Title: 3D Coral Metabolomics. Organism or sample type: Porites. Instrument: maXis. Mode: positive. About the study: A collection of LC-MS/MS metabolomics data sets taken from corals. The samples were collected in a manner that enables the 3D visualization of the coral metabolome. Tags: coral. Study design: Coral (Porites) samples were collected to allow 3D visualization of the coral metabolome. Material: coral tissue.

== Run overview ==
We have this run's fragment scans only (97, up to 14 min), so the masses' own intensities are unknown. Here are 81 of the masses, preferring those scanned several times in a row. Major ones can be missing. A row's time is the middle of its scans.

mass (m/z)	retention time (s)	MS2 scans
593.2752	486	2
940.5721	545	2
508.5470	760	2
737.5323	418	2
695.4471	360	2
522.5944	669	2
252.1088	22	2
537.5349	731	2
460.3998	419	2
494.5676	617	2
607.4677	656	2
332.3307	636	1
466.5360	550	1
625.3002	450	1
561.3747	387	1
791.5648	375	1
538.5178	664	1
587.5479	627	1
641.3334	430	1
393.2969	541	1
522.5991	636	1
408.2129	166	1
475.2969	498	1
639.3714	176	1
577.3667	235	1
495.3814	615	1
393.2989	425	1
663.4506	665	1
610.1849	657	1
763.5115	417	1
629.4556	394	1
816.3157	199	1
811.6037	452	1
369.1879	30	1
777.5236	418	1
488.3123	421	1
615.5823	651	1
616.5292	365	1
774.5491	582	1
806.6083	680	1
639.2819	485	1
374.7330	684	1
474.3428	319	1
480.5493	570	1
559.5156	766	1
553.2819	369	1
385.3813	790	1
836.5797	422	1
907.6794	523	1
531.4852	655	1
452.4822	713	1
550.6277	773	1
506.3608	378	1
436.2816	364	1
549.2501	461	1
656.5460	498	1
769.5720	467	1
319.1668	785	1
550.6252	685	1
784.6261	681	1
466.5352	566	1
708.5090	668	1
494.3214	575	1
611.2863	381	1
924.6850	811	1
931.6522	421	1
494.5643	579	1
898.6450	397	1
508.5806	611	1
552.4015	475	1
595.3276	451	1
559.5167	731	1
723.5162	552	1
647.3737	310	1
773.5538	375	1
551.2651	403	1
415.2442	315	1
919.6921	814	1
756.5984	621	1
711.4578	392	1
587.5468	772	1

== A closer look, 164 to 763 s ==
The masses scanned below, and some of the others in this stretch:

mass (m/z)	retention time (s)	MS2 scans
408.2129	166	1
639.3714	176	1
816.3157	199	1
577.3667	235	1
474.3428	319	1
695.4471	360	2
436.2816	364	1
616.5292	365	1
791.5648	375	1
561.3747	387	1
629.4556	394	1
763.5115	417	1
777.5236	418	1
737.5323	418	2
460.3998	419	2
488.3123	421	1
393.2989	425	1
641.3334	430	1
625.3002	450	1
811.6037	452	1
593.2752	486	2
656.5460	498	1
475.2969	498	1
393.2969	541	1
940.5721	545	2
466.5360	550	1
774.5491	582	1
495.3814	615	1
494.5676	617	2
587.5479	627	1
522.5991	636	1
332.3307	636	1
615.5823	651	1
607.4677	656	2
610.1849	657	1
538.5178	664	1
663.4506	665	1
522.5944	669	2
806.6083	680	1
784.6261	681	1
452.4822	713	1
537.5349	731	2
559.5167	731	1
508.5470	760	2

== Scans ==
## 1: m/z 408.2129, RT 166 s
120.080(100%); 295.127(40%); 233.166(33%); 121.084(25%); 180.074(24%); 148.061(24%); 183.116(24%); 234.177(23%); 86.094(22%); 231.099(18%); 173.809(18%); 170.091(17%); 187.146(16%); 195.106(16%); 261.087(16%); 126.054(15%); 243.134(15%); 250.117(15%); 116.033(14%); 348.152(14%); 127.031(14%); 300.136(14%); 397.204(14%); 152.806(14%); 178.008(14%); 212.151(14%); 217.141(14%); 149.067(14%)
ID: Low-mass fragments fit 116.033 C4H6NO3+. Ranked ion formulas (unconfirmed): C20H30N3O6+, score 0.10. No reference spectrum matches.

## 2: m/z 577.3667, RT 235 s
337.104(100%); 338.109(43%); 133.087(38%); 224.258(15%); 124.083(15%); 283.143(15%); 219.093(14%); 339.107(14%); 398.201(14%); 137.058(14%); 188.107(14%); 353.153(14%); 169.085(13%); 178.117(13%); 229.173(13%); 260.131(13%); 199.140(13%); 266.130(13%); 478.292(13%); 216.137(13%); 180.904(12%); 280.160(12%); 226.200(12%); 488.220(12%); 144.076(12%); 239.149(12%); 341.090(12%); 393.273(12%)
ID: No formula scored well. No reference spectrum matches.

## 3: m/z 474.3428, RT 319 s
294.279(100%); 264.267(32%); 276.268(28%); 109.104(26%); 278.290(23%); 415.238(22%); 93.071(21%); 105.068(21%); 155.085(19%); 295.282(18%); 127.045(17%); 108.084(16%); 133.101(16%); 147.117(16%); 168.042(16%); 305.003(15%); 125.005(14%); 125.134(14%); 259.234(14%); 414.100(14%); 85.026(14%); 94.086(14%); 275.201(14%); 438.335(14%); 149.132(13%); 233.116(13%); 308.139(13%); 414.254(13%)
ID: Tentative composition C25H48NO7+.

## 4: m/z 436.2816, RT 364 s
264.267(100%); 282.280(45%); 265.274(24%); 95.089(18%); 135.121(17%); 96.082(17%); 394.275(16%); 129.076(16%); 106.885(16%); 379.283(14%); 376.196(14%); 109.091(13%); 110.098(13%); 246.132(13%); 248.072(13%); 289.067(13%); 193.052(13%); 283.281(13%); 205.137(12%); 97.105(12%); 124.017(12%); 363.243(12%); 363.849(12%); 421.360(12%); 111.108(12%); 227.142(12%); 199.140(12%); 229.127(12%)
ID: Tentative composition C21H43NO6P+.

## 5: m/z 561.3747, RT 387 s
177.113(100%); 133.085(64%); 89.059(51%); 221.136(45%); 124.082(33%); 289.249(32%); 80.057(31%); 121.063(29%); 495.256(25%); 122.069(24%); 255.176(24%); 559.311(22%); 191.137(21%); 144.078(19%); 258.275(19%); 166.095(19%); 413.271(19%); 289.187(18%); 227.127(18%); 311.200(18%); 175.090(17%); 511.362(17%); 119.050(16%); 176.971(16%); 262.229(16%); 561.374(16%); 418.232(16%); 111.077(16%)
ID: Low-mass fragments fit 89.059 C4H9O2+. Commonly read as 89.059 (polyethylene glycol unit), though other structures fit. No formula scored well. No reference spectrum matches.

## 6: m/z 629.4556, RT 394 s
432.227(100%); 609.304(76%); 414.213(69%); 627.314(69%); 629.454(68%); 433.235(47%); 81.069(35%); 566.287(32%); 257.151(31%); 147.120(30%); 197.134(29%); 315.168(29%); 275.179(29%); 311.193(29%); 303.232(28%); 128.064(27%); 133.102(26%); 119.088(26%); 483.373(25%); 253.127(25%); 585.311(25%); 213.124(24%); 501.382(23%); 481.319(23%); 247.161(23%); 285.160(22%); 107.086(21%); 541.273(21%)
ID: Low-mass fragments fit 133.102 C10H13+, 107.086 C8H11+. No formula scored well. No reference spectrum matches.

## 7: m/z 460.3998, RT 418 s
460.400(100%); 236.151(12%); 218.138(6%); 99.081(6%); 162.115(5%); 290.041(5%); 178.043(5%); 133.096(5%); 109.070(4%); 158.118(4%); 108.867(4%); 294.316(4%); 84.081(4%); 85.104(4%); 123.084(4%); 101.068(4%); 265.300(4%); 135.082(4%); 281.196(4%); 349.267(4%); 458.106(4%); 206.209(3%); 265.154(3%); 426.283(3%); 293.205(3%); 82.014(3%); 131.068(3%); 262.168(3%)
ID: Low-mass fragments fit 99.081 C6H11O+, 84.081 C5H10N+. Commonly read as 84.081 (lysine or pipecolate immonium), though other structures fit. Ranked ion formulas (unconfirmed): C26H54NO5+, score 0.20. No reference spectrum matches.

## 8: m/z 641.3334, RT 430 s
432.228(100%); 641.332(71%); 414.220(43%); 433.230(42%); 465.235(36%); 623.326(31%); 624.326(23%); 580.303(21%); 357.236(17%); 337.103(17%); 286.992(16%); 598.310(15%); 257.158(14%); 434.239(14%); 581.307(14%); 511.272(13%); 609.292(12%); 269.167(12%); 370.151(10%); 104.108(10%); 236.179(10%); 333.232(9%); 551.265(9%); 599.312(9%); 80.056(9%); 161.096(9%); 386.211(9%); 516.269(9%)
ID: Tentative composition C37H45N4O6+. Confidence 0.58.
Fragment ions:
104.108 C5H14NO+
161.096 C11H13O+
269.167 C17H21N2O+
333.232 C23H29N2+
357.236 C18H33N2O5+
386.211 C26H28NO2+
432.228 C26H30N3O3+
551.265 C33H35N4O4+ loss of C4H10O2
599.312 C36H43N2O6+ loss of CH2N2
623.326 C37H43N4O5+ loss of H2O
641.332 C37H45N4O6+ precursor
Structure candidates for C37H44N4O6 [M+H]+, most likely first:
CCc1c2c3[nH]c1cc1nc(cc4[nH]c(cc5nc(c3CC2=O)C(CCC(=O)OC)C5C)c(C)c4C(C)=O)C(C)(O)C1(O)CC(C)C (14%)
CCc1c2c3[nH]c1cc1nc(cc4nc(c(C)c5[nH]c(c3C=C2O)C(CCC(=O)O)C5C)C(C)=C4C(C)O)C(C(O)O)=C1CC(C)C (4%)
other (82%)

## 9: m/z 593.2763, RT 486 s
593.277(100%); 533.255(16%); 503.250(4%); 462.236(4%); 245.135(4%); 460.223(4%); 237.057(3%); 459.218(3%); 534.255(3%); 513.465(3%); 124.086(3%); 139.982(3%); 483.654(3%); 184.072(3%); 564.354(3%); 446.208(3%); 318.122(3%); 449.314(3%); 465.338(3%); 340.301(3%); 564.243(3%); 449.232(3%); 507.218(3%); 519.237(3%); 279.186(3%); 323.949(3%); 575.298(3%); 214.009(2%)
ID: Tentative composition C35H37N4O5+. A better scan would help confirm this. Confidence 0.77.
Fragment ions:
124.086 C6H10N3+
279.186 C19H23N2+
318.122 C19H16N3O2+
446.208 C26H28N3O4+ loss of C9H9NO
462.236 C27H32N3O4+ loss of C8H5NO
519.237 C32H31N4O3+ loss of C3H6O2
533.255 C33H33N4O3+ loss of C2H4O2
593.277 C35H37N4O5+ precursor

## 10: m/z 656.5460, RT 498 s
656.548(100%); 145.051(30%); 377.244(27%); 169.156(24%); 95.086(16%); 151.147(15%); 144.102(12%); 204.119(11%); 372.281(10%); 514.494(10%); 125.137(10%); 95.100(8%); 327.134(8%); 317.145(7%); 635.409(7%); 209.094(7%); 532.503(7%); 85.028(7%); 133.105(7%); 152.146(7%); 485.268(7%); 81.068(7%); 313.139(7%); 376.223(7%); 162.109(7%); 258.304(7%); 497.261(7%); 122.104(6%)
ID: Low-mass fragments fit 95.086 C7H11+, 85.028 C4H5O2+. No formula scored well. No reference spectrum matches.

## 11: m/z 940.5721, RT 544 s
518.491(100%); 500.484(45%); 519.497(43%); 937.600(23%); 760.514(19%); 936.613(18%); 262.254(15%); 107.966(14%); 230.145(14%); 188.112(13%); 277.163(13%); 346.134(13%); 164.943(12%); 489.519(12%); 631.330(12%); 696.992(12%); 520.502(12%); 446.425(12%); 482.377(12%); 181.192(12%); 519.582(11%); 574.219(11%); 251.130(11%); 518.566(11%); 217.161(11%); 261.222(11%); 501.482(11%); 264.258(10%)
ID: Mass differences fit C6H12O6 to 760.514. No formula scored well. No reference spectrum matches.

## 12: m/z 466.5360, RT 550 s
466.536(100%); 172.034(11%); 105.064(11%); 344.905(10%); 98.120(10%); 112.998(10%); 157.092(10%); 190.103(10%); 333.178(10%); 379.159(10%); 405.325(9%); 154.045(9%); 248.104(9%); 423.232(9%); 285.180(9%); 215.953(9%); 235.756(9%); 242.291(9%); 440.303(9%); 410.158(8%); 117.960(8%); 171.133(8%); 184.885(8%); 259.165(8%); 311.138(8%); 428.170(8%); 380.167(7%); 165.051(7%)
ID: Tentative composition C32H68N+. A better scan would help confirm this.

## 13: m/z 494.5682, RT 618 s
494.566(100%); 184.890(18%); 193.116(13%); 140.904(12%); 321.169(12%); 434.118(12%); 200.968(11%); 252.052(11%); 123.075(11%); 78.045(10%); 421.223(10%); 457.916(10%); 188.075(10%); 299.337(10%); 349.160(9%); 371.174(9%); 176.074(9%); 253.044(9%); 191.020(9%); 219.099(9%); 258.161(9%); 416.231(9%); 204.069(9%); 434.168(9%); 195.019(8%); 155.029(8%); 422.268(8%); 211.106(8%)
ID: Tentative composition C34H72N+. A better scan would help confirm this.

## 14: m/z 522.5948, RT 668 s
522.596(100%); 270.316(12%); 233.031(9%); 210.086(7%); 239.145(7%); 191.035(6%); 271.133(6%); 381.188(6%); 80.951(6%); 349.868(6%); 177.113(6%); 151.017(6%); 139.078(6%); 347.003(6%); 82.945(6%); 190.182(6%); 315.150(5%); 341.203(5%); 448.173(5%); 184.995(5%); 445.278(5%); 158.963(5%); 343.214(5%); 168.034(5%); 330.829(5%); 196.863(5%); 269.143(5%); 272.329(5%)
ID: Tentative composition C36H76N+. A better scan would help confirm this.

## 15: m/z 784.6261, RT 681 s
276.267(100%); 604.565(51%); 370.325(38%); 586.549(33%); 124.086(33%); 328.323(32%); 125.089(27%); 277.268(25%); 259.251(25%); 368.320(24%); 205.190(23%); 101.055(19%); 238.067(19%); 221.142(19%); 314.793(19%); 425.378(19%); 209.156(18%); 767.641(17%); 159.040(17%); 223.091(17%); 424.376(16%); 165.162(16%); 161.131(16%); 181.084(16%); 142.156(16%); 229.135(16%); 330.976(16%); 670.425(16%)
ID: Tentative composition C45H86NO9+.

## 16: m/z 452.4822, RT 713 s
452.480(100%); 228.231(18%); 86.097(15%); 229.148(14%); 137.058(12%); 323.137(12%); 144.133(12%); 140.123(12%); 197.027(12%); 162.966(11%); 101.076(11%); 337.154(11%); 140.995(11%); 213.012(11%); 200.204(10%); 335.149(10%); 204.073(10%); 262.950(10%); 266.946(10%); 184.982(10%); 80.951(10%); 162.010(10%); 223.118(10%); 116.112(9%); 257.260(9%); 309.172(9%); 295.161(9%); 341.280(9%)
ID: Tentative composition C30H62NO+.

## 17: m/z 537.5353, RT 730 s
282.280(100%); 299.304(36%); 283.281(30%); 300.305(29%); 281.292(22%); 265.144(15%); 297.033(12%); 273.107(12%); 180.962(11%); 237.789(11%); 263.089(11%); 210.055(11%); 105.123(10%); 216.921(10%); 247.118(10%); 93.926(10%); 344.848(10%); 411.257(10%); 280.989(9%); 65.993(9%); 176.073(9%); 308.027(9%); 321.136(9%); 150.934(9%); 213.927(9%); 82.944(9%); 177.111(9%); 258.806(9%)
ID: Tentative composition C34H69N2O2+.

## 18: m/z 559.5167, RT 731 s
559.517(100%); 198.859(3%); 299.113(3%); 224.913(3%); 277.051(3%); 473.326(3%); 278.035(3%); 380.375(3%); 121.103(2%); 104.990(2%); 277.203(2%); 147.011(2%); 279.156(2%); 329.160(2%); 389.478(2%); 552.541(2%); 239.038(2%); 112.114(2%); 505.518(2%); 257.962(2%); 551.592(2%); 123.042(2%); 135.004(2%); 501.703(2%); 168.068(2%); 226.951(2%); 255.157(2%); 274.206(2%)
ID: Tentative composition C34H68N2NaO2+. This ion alone may not settle the call.

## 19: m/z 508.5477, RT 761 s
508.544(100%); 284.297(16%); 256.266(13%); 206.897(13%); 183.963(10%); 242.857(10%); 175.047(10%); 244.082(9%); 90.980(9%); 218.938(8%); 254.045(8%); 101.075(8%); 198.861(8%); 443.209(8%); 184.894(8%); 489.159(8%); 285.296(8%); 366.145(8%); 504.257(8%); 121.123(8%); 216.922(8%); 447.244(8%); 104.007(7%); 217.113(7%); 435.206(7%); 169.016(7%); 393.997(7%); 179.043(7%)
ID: Tentative composition C34H70NO+. A better scan would help confirm this.

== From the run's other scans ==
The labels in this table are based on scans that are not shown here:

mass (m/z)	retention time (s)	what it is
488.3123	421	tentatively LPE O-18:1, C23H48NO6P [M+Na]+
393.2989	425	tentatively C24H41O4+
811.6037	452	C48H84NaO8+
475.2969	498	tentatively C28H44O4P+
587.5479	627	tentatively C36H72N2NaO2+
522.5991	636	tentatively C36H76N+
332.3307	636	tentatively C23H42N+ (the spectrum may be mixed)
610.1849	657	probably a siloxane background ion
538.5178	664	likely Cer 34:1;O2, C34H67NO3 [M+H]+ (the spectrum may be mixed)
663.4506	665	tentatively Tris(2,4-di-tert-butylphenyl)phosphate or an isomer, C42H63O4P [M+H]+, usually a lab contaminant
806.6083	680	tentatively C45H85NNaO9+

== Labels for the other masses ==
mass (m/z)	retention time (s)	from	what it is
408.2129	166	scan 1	no label
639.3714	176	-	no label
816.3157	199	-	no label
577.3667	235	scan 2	no label
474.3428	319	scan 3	tentatively C25H48NO7+
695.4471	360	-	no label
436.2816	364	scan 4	tentatively C21H43NO6P+
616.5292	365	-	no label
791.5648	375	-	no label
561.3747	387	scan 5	no label
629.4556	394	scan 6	no label
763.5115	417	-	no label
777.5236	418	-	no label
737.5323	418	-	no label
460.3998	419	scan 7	no label
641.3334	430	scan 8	tentatively C37H45N4O6+
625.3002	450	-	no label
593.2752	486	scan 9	tentatively C35H37N4O5+
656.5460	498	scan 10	no label
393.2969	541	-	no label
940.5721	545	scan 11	no label
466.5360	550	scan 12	tentatively C32H68N+
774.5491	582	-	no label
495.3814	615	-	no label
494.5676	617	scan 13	tentatively C34H72N+
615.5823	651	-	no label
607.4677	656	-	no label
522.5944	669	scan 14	tentatively C36H76N+
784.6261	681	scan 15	tentatively C45H86NO9+
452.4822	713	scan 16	tentatively C30H62NO+
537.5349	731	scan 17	tentatively C34H69N2O2+
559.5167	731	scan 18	tentatively C34H68N2NaO2+
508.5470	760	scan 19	tentatively C34H70NO+